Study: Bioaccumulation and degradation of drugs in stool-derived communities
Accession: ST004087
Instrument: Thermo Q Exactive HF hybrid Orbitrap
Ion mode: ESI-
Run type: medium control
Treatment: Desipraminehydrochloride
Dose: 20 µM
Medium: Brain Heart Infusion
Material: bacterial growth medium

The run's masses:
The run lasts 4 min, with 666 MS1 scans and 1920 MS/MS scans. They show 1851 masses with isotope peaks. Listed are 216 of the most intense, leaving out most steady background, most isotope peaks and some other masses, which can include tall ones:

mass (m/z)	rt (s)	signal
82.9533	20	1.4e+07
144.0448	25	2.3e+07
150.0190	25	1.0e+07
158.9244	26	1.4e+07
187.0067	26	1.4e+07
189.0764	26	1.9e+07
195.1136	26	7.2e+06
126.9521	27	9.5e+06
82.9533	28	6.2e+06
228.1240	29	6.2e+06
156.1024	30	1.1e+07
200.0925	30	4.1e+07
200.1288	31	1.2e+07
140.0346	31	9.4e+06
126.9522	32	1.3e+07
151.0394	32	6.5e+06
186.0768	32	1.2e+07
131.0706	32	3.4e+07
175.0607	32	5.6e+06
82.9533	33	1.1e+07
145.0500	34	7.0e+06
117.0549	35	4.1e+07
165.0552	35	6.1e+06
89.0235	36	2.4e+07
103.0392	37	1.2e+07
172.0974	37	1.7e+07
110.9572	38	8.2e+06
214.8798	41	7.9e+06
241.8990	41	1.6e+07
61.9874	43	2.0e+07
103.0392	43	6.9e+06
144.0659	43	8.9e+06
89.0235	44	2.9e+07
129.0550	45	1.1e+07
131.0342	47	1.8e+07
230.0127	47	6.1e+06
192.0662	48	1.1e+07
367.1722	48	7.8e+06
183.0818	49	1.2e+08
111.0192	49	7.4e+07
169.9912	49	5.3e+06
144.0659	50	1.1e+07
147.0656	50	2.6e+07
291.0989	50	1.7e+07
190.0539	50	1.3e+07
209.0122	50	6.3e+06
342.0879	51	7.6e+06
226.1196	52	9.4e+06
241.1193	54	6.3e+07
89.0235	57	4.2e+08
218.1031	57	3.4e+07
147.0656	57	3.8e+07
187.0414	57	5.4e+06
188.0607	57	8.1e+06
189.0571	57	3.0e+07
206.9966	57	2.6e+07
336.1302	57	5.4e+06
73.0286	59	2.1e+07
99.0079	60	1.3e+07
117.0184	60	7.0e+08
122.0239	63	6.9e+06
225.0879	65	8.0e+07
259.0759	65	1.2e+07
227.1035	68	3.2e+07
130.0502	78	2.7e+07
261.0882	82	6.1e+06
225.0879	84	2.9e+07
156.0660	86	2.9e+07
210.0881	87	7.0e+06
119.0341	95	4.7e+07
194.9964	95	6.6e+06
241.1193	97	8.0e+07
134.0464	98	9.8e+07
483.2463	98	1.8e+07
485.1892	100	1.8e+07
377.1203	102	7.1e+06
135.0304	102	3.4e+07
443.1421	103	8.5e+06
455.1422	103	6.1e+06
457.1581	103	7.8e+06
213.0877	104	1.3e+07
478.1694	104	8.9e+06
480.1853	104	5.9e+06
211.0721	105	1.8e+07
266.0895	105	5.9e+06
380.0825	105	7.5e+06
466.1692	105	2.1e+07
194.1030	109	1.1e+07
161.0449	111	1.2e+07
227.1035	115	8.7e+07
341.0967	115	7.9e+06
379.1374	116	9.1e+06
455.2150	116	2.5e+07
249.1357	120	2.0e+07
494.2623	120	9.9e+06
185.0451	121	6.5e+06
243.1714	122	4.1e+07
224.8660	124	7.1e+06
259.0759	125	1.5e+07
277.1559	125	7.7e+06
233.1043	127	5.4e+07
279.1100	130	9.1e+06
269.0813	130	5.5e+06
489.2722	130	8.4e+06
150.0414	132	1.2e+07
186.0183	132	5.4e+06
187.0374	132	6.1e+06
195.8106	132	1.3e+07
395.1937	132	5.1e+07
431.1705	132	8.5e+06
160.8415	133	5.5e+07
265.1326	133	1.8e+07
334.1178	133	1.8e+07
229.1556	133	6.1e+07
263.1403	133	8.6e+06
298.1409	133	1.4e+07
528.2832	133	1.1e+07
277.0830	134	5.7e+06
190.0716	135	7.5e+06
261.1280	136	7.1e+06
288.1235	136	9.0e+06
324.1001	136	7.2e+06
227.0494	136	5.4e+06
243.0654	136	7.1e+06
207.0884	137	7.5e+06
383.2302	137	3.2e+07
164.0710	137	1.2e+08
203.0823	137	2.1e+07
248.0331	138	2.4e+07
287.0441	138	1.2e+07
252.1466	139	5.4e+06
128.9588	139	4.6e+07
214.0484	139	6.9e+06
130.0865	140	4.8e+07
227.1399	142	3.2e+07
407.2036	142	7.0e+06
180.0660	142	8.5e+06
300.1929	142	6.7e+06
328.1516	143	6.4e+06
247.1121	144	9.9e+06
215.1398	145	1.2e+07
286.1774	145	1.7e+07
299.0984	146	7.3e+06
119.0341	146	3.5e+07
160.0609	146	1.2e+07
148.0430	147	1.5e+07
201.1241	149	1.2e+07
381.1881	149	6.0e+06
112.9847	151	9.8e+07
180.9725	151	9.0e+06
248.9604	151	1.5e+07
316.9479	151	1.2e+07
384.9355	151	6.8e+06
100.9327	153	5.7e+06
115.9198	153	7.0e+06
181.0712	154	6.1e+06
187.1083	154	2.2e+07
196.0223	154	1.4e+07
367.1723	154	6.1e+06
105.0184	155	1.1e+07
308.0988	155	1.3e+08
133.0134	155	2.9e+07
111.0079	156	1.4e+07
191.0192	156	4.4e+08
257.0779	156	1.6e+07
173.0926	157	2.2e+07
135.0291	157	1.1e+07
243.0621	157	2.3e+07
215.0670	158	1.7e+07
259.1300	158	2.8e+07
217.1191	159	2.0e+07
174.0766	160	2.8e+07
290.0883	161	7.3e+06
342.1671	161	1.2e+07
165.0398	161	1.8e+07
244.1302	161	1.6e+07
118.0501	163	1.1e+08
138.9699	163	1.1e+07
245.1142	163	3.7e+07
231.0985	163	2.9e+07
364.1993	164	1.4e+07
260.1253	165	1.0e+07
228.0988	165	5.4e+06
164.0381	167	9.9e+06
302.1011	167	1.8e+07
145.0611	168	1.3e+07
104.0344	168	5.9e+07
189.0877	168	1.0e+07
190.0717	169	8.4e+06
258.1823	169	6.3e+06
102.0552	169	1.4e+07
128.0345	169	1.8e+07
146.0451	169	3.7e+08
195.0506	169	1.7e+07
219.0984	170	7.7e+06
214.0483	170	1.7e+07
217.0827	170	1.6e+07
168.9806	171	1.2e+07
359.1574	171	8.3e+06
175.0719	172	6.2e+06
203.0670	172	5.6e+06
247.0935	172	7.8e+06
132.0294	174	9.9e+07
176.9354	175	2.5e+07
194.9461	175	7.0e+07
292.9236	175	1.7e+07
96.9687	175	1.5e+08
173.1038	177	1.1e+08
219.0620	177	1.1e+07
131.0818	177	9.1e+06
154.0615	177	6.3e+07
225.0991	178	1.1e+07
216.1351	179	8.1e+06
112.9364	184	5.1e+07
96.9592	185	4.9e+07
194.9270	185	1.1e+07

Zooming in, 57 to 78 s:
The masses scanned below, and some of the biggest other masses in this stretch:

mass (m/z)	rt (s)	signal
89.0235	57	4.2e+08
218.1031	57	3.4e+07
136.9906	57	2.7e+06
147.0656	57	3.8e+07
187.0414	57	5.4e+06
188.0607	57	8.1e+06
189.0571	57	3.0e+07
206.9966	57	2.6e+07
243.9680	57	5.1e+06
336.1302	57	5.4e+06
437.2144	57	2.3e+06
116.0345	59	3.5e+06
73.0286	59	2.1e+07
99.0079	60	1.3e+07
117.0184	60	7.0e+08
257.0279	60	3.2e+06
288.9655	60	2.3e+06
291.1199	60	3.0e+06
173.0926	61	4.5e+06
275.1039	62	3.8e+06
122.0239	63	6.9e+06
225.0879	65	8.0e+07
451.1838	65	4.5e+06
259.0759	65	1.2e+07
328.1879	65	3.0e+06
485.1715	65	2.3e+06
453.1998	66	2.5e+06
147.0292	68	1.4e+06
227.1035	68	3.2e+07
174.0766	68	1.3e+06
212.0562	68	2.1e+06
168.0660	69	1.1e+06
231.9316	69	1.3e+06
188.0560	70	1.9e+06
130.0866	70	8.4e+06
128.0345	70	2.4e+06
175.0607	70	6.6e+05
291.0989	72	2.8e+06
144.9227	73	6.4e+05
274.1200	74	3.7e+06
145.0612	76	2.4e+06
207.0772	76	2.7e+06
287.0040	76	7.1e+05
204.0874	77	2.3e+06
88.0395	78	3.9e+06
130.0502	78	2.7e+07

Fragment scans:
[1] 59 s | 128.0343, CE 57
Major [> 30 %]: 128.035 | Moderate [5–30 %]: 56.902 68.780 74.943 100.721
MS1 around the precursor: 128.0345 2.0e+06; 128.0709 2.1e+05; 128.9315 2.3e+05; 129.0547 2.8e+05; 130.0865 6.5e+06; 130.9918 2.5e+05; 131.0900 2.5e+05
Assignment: The ion is C5H6NO3-. A better scan would help confirm this.

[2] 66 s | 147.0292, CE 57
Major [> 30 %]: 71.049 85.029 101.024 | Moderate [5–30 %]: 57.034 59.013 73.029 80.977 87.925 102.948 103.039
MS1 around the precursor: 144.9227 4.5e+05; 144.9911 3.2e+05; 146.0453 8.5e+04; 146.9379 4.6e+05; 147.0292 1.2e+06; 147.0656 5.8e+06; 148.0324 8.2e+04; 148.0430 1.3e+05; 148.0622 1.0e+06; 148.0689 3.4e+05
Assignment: The ion is C5H7O5-.
Peak assignments:
  57.034 = C3H5O- loss of C2H2O4
  59.013 = C2H3O2- loss of C3H4O3
  73.029 = C3H5O2- loss of C2H2O3
  85.029 = C4H5O2- loss of CH2O3
  101.024 = C4H5O3- loss of CH2O2
  103.039 = C4H7O3- loss of CO2

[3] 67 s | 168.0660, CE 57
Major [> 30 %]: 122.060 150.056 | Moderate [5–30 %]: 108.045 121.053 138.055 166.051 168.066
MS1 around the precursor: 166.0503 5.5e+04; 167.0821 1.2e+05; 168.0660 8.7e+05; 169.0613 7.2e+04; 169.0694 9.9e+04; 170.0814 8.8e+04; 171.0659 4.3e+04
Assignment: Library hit: pyridoxine; C8H11NO3; [M-H]-; C(O)c1cnc(C)c(O)c1CO.
Peak assignments:
  108.045 = C6H6NO- loss of C2H4O2
  122.060 = C7H8NO- loss of CH2O2
  138.055 = C7H8NO2- loss of CH2O
  150.056 = C8H8NO2- loss of H2O
  168.066 = precursor

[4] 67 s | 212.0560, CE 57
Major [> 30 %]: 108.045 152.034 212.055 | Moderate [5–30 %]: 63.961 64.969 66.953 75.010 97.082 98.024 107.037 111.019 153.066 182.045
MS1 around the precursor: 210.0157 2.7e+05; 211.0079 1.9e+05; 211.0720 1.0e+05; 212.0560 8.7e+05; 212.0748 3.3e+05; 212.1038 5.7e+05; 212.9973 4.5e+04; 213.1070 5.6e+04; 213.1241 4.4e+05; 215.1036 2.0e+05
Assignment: The ion is C9H10NO5-.
Peak assignments:
  75.010 = C2H3O3- loss of C7H7NO2
  98.024 = C4H4NO2- loss of C5H6O3
  108.045 = C6H6NO- loss of C3H4O4
  152.034 = C7H6NO3- loss of C2H4O2
  182.045 = C8H8NO4- loss of CH2O
  212.055 = precursor

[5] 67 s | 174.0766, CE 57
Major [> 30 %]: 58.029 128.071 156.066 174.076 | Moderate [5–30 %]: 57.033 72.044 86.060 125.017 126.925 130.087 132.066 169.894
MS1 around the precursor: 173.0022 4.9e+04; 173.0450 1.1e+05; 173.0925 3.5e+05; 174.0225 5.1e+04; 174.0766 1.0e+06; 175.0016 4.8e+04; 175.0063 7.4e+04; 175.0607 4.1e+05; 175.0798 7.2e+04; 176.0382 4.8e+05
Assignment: The ion is C7H12NO4-.
Peak assignments:
  57.033 = C3H5O- loss of C4H7NO3
  58.029 = C2H4NO- loss of C5H8O3
  72.044 = C3H6NO- loss of C4H6O3
  86.060 = C4H8NO- loss of C3H4O3
  128.071 = C6H10NO2- loss of CH2O2
  130.087 = C6H12NO2- loss of CO2
  132.066 = C5H10NO3- loss of C2H2O
  156.066 = C7H10NO3- loss of H2O
  174.076 = precursor

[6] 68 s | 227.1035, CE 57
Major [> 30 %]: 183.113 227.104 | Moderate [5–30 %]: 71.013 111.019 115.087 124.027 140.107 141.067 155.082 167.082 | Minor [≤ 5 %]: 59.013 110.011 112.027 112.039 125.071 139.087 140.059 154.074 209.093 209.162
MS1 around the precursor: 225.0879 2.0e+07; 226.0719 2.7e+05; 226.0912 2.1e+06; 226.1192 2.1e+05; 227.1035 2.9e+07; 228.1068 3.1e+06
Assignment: The ion is C10H15N2O4-.
Peak assignments:
  59.013 = C2H3O2- loss of C8H12N2O2
  71.013 = C3H3O2- loss of C7H12N2O2
  111.019 = C4H3N2O2- loss of C6H12O2
  112.039 = C5H6NO2- loss of C5H9NO2
  115.087 = C5H11N2O- loss of C5H4O3
  125.071 = C6H9N2O- loss of C4H6O3
  139.087 = C7H11N2O- loss of C3H4O3
  140.107 = C8H14NO- loss of C2HNO3
  141.067 = C6H9N2O2- loss of C4H6O2
  155.082 = C7H11N2O2- loss of C3H4O2
  167.082 = C8H11N2O2- loss of C2H4O2
  183.113 = C9H15N2O2- loss of CO2
  209.093 = C10H13N2O3- loss of H2O
  227.104 = precursor

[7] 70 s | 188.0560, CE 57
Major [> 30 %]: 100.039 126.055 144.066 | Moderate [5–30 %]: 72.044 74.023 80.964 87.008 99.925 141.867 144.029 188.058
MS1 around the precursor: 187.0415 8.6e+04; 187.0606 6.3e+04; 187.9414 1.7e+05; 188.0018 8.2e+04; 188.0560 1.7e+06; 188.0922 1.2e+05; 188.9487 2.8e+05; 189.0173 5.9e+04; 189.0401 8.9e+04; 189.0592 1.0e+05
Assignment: The ion is C7H10NO5-.
Peak assignments:
  72.044 = C3H6NO- loss of C4H4O4
  74.023 = C2H4NO2- loss of C5H6O3
  87.008 = C3H3O3- loss of C4H7NO2
  100.039 = C4H6NO2- loss of C3H4O3
  126.055 = C6H8NO2- loss of CH2O3
  144.029 = C5H6NO4- loss of C2H4O
  144.066 = C6H10NO3- loss of CO2

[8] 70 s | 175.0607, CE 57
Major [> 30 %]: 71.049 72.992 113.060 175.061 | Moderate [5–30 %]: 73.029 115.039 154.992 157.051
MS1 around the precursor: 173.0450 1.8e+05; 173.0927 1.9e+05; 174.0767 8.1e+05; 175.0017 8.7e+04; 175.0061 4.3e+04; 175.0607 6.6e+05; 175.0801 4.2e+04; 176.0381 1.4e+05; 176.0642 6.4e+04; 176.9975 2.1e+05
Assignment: The ion is C7H11O5-.
Peak assignments:
  71.049 = C4H7O- loss of C3H4O4
  72.992 = C2HO3- loss of C5H10O2
  73.029 = C3H5O2- loss of C4H6O3
  113.060 = C6H9O2- loss of CH2O3
  115.039 = C5H7O3- loss of C2H4O2
  157.051 = C7H9O4- loss of H2O
  175.061 = precursor

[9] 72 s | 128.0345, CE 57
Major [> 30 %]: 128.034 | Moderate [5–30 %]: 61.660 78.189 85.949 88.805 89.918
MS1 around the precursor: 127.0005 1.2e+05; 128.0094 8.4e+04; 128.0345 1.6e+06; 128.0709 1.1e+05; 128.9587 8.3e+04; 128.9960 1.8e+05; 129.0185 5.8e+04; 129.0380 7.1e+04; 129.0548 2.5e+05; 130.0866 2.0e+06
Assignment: Tentative composition C5H6NO3-. Another ion of the same compound would help confirm this.

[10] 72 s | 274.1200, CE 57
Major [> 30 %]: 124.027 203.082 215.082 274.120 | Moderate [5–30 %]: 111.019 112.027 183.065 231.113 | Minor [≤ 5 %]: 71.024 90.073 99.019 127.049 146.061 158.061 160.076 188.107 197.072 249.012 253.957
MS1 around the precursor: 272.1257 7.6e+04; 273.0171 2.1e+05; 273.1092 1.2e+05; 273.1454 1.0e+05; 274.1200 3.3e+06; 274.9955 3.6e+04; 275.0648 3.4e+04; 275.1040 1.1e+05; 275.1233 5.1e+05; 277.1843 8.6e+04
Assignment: Likely Cyclo(S-Phe-S-Gln), NC(=O)CCC1NC(=O)C(Cc2ccccc2)NC1=O or a close isomer (C14H17N3O3, [M-H]-).
Peak assignments:
  71.024 = C2H3N2O-
  99.019 = C3H3N2O2- loss of C11H13NO
  111.019 = C4H3N2O2- loss of C10H13NO
  127.049 = C5H7N2O2- loss of C9H9NO
  146.061 = C9H8NO- loss of C5H8N2O2
  158.061 = C10H8NO- loss of C4H8N2O2
  160.076 = C10H10NO- loss of C4H6N2O2
  188.107 = C12H14NO- loss of C2H2N2O2
  197.072 = C12H9N2O- loss of C2H7NO2
  203.082 = C11H11N2O2- loss of C3H5NO
  215.082 = C12H11N2O2- loss of C2H5NO
  231.113 = C13H15N2O2- loss of HNCO
  274.120 = precursor

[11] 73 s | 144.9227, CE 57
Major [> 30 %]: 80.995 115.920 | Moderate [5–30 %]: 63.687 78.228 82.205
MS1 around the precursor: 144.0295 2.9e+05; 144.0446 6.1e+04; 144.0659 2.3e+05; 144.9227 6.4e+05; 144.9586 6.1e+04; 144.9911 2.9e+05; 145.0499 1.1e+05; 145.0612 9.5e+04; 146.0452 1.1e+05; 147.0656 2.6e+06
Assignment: Likely metal adduct ion. A better scan would help confirm this.

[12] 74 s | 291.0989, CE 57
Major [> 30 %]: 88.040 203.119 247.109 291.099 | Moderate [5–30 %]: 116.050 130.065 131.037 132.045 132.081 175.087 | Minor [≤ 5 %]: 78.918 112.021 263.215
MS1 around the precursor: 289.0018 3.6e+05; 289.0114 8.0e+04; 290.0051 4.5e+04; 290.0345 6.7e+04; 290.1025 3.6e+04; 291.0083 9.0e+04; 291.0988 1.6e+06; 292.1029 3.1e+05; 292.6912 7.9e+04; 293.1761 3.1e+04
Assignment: Tentative composition C14H15N2O5-.
Peak assignments:
  88.040 = C3H6NO2-
  116.050 = C8H6N- loss of C6H9NO5
  130.065 = C9H8N- loss of C5H7NO5
  132.045 = C8H6NO- loss of C6H9NO4
  132.081 = C9H10N- loss of C5H5NO5
  175.087 = C10H11N2O- loss of C4H4O4
  203.119 = C12H15N2O- loss of C2O4
  247.109 = C13H15N2O3- loss of CO2
  291.099 = precursor

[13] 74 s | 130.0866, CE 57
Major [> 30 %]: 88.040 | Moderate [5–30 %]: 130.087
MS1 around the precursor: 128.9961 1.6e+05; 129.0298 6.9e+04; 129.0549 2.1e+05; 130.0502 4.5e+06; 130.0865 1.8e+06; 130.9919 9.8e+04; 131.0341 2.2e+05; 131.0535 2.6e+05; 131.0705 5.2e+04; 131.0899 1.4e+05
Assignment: C6H12NO2-; most likely C6H13NO2 as [M-H]-. No structure assigned. Likely class: Carboxylic acids and derivatives. A better scan would help confirm this. The spectrum may be mixed.
Candidates for C6H13NO2 [M-H]-, with the chance of each:
  0.38 2-(propan-2-ylamino)propanoic acid, CC(C)NC(C)C(=O)O
  0.04 2-(propylamino)propanoic acid, CCCNC(C)C(=O)O
  0.58 not listed
Peak assignments:
  88.040 = C3H6NO2- loss of C3H6
  130.087 = precursor

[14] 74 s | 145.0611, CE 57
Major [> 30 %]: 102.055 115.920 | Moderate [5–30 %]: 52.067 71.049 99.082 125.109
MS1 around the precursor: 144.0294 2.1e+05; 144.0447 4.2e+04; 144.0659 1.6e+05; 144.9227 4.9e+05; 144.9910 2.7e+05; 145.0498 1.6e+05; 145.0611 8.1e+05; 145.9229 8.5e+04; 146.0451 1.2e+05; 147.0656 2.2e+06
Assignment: Tentative composition C5H9N2O3-. Much of the strong signal is not assigned to this ion. The spectrum may be mixed.

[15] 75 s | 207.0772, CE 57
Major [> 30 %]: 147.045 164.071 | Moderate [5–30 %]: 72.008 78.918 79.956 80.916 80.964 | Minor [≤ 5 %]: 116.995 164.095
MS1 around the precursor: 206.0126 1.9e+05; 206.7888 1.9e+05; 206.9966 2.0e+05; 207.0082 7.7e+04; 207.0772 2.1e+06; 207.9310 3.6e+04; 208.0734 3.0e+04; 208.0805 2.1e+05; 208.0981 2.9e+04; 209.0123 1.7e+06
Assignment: [M-H]- of C10H12N2O3, probably N-carbamoylphenylalanine, NC(=O)NC(Cc1ccccc1)C(=O)O. Likely class: Carboxylic acids and derivatives.
Candidates for C10H12N2O3 [M-H]-, with the chance of each:
  0.77 N-carbamoylphenylalanine, NC(=O)NC(Cc1ccccc1)C(=O)O
  0.23 not listed
Peak assignments:
  72.008 = C2H2NO2- loss of C8H9NO
  147.045 = C9H7O2- loss of CH4N2O
  164.071 = C9H10NO2- loss of HNCO

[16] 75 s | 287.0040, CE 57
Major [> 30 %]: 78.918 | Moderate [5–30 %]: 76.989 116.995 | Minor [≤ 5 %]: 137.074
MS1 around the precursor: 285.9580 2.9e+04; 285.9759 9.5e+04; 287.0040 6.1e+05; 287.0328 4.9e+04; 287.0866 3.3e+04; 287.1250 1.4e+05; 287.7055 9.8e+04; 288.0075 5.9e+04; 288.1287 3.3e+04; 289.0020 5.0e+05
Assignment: Tentatively Propallylonal, C=C(Br)CC1(C(C)C)C(=O)NC(=O)NC1=O (C10H13BrN2O3, [M-H]-). A better scan would help confirm this.
Candidates for C10H13BrN2O3 [M-H]-, with the chance of each:
  0.61 Propallylonal, C=C(Br)CC1(C(C)C)C(=O)NC(=O)NC1=O
  0.39 not listed
Peak assignments:
  78.918 = Br-

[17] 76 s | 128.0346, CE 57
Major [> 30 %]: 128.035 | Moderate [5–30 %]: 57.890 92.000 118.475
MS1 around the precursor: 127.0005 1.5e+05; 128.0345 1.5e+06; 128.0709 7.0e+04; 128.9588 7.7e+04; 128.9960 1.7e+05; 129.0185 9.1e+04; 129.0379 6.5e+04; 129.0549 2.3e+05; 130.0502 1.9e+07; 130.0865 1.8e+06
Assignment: Tentative composition C5H6NO3-. Another ion of the same compound would help confirm this.

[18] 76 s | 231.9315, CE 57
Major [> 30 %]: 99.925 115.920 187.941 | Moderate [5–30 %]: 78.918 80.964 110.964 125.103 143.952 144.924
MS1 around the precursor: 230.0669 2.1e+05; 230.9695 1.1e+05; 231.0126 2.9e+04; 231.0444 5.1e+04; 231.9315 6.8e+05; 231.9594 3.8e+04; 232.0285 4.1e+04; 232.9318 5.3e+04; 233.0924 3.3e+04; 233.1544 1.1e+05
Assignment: Likely inorganic or metal-containing ion.

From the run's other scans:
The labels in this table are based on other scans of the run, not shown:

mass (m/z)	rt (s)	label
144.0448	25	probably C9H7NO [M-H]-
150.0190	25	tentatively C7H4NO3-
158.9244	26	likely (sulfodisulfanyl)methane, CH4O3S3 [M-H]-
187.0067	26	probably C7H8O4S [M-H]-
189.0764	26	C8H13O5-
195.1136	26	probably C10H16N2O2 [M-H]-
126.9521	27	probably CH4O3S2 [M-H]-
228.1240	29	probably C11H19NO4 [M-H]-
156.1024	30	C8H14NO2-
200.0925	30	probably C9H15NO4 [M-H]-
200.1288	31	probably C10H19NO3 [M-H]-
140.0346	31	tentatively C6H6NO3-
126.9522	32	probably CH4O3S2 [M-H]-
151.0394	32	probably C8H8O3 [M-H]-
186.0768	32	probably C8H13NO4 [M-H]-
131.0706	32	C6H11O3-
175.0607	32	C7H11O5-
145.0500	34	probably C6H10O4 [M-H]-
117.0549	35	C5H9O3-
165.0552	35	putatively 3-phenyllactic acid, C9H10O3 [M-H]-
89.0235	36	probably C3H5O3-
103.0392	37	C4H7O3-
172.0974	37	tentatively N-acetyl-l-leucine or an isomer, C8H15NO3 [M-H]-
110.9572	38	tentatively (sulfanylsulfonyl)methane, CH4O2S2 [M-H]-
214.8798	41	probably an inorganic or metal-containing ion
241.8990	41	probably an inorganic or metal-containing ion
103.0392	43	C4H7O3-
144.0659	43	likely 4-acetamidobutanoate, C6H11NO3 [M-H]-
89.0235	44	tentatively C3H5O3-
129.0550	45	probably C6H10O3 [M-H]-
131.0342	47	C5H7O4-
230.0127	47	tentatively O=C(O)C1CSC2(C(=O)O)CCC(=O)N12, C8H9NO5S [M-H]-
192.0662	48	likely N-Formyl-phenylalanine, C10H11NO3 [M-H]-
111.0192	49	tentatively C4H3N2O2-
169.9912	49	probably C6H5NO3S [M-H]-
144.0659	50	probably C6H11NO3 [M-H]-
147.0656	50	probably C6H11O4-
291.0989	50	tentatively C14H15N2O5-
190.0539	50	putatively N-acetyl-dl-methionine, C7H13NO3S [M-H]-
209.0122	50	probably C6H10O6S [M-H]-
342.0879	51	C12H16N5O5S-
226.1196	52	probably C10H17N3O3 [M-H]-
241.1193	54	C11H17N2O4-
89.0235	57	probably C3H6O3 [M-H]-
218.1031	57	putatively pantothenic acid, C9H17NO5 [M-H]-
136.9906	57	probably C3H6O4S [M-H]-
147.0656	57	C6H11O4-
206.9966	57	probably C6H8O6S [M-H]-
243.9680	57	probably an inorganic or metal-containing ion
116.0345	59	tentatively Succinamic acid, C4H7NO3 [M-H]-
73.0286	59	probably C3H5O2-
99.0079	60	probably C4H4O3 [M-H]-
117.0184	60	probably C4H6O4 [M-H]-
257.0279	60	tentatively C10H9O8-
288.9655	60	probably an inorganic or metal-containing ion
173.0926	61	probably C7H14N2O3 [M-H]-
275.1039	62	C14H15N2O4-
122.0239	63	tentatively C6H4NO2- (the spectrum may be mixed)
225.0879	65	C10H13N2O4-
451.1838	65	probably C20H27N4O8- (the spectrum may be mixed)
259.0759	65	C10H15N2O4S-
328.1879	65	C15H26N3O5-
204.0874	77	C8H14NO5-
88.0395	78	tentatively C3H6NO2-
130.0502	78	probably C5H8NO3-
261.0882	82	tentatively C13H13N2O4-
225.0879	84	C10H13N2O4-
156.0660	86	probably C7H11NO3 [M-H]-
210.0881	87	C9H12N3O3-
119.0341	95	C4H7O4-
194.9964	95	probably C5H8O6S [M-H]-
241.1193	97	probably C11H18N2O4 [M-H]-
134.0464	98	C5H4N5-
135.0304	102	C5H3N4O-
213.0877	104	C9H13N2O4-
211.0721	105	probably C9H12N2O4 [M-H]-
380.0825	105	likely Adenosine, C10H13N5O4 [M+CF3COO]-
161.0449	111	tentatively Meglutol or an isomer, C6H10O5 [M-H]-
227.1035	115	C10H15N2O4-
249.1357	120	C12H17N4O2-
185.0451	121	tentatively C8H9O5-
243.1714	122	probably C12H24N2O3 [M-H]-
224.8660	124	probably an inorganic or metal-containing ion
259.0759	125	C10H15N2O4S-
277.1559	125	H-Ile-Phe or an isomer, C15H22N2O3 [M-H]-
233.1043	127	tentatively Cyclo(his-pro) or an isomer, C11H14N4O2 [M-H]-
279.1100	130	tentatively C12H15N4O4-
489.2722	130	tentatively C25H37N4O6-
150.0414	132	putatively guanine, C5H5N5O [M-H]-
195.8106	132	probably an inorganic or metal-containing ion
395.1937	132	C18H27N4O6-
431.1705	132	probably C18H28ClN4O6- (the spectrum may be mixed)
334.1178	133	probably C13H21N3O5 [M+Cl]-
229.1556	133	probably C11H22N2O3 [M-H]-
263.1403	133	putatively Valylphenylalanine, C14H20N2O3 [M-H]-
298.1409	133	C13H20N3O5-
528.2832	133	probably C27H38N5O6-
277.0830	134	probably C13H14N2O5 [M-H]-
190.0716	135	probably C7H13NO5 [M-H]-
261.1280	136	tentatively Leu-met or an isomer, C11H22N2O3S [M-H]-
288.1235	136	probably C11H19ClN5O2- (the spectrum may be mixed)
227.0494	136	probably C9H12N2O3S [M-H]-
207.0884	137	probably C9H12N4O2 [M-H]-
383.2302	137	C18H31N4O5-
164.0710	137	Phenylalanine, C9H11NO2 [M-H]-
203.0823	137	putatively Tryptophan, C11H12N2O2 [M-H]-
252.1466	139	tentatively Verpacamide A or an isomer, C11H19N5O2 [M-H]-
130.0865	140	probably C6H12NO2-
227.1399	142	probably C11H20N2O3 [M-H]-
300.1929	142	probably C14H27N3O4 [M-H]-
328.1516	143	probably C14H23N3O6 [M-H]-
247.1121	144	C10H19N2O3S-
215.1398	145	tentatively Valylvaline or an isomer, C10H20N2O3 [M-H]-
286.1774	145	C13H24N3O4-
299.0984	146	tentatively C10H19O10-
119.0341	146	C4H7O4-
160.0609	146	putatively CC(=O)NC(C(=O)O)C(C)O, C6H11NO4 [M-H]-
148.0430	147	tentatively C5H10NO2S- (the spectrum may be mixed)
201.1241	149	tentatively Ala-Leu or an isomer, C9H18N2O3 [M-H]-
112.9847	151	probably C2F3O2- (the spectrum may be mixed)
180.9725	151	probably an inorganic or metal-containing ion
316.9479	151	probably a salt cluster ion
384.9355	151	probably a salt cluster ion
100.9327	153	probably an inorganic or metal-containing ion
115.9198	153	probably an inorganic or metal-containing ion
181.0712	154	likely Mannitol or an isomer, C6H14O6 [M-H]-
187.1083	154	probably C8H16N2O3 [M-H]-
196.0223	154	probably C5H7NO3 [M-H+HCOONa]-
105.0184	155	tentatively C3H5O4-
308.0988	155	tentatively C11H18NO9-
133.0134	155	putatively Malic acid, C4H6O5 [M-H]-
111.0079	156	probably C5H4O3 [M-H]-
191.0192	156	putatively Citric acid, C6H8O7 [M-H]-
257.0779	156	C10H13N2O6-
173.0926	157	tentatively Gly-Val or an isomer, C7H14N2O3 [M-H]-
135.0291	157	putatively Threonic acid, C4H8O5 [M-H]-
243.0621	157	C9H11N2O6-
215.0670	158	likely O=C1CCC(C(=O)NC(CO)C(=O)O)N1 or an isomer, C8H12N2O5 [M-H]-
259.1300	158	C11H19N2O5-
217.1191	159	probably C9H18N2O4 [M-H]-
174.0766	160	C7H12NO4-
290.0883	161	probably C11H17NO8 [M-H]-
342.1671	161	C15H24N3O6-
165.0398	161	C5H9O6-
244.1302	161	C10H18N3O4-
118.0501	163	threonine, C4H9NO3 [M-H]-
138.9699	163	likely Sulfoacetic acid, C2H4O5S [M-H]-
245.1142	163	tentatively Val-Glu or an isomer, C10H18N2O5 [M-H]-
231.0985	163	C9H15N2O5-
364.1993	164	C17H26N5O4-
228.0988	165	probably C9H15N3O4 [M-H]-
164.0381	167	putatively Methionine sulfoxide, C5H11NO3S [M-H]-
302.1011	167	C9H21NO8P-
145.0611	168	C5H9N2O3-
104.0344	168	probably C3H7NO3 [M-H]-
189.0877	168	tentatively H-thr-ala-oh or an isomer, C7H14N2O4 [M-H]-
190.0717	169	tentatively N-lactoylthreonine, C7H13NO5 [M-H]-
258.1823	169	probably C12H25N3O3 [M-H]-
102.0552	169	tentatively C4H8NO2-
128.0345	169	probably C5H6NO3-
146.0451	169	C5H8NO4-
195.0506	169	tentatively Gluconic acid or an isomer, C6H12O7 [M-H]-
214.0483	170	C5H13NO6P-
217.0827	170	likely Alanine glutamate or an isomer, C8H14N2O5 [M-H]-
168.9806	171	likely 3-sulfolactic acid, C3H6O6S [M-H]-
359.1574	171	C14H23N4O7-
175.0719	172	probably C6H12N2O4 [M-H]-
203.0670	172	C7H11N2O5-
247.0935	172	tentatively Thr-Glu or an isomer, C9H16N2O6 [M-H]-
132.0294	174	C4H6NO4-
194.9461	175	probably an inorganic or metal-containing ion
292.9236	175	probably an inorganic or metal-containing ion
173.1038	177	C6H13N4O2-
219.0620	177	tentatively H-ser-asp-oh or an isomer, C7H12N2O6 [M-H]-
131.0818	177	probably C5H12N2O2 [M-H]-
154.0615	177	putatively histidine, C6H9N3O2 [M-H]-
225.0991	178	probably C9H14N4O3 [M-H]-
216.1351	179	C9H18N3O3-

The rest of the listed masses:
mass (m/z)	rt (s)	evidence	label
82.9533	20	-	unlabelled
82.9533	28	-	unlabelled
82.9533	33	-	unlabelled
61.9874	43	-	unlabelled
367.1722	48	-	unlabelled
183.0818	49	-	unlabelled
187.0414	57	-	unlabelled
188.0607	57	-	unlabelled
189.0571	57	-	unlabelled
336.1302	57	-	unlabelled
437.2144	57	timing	probably [2M-H]- of the molecule that gives 218.1031 (putatively pantothenic acid)
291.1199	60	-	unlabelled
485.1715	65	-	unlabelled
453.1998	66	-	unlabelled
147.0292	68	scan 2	C5H7O5-
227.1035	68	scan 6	C10H15N2O4-
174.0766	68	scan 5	C7H12NO4-
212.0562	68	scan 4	C9H10NO5-
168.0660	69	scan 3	putatively pyridoxine, C8H11NO3 [M-H]-
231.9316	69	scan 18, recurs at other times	probably an inorganic or metal-containing ion (perhaps background, or a peak's tail)
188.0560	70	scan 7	C7H10NO5-
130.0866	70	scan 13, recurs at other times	probably C6H13NO2 [M-H]- (the spectrum may be mixed) (perhaps background, or a peak's tail)
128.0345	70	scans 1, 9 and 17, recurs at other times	probably C5H6NO3- (perhaps background, or a peak's tail)
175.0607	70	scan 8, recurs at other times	C7H11O5- (perhaps background, or a peak's tail)
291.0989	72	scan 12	tentatively C14H15N2O5-
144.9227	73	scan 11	probably a metal adduct ion
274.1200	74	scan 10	likely Cyclo(S-Phe-S-Gln) or an isomer, C14H17N3O3 [M-H]-
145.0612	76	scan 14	tentatively C5H9N2O3- (the spectrum may be mixed)
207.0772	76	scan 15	likely N-carbamoylphenylalanine, C10H12N2O3 [M-H]-
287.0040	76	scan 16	tentatively Propallylonal, C10H13BrN2O3 [M-H]-
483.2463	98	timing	probably [2M-H]- of the molecule that gives 241.1193 (C11H18N2O4)
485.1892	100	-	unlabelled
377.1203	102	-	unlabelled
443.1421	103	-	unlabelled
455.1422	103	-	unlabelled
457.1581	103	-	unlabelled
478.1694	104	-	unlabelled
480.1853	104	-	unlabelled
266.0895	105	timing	probably [M-H]- of the molecule that gives 380.0825 (likely Adenosine)
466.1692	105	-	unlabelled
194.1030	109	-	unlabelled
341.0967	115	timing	probably [M+CF3COO]- of the molecule that gives 227.1035 (C10H16N2O4)
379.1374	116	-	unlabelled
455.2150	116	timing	probably [2M-H]- of the molecule that gives 227.1035 (C10H16N2O4)
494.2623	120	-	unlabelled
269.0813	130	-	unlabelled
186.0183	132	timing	probably [M+Cl]- of the molecule that gives 150.0414 (putatively guanine)
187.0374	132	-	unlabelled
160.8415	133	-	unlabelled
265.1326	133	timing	probably [M+Cl]- of the molecule that gives 229.1556 (C11H22N2O3)
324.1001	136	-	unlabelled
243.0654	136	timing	probably [M+Cl]- of the molecule that gives 207.0884 (C9H12N4O2)
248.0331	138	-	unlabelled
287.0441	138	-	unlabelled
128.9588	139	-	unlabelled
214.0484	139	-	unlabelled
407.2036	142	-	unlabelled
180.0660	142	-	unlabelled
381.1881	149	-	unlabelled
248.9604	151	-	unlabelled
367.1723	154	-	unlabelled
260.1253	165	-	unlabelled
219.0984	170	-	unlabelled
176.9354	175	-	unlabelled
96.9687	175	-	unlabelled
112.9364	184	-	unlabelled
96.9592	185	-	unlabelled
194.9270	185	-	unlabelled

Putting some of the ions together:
- At 57 s, 2 masses probably come from one molecule, putatively pantothenic acid (C9H17NO5): 218.1031 [M-H]- and 437.2144 [2M-H]-.
- At 97 s, 2 masses probably come from one molecule, C11H18N2O4: 241.1193 [M-H]- and 483.2463 [2M-H]-.
- At 105 s, 2 masses probably come from one molecule, likely Adenosine (C10H13N5O4): 380.0825 [M+CF3COO]- and 266.0895 [M-H]-.
- At 115 s, 3 masses probably come from one molecule, C10H16N2O4: 227.1035 [M-H]-, 341.0967 [M+CF3COO]- and 455.2150 [2M-H]-.
- At 132 s, 2 masses probably come from one molecule, putatively guanine (C5H5N5O): 150.0414 [M-H]- and 186.0183 [M+Cl]-.
- At 133 s, 2 masses probably come from one molecule, C11H22N2O3: 229.1556 [M-H]- and 265.1326 [M+Cl]-.
- At 137 s, 2 masses probably come from one molecule, C9H12N4O2: 207.0884 [M-H]- and 243.0654 [M+Cl]-.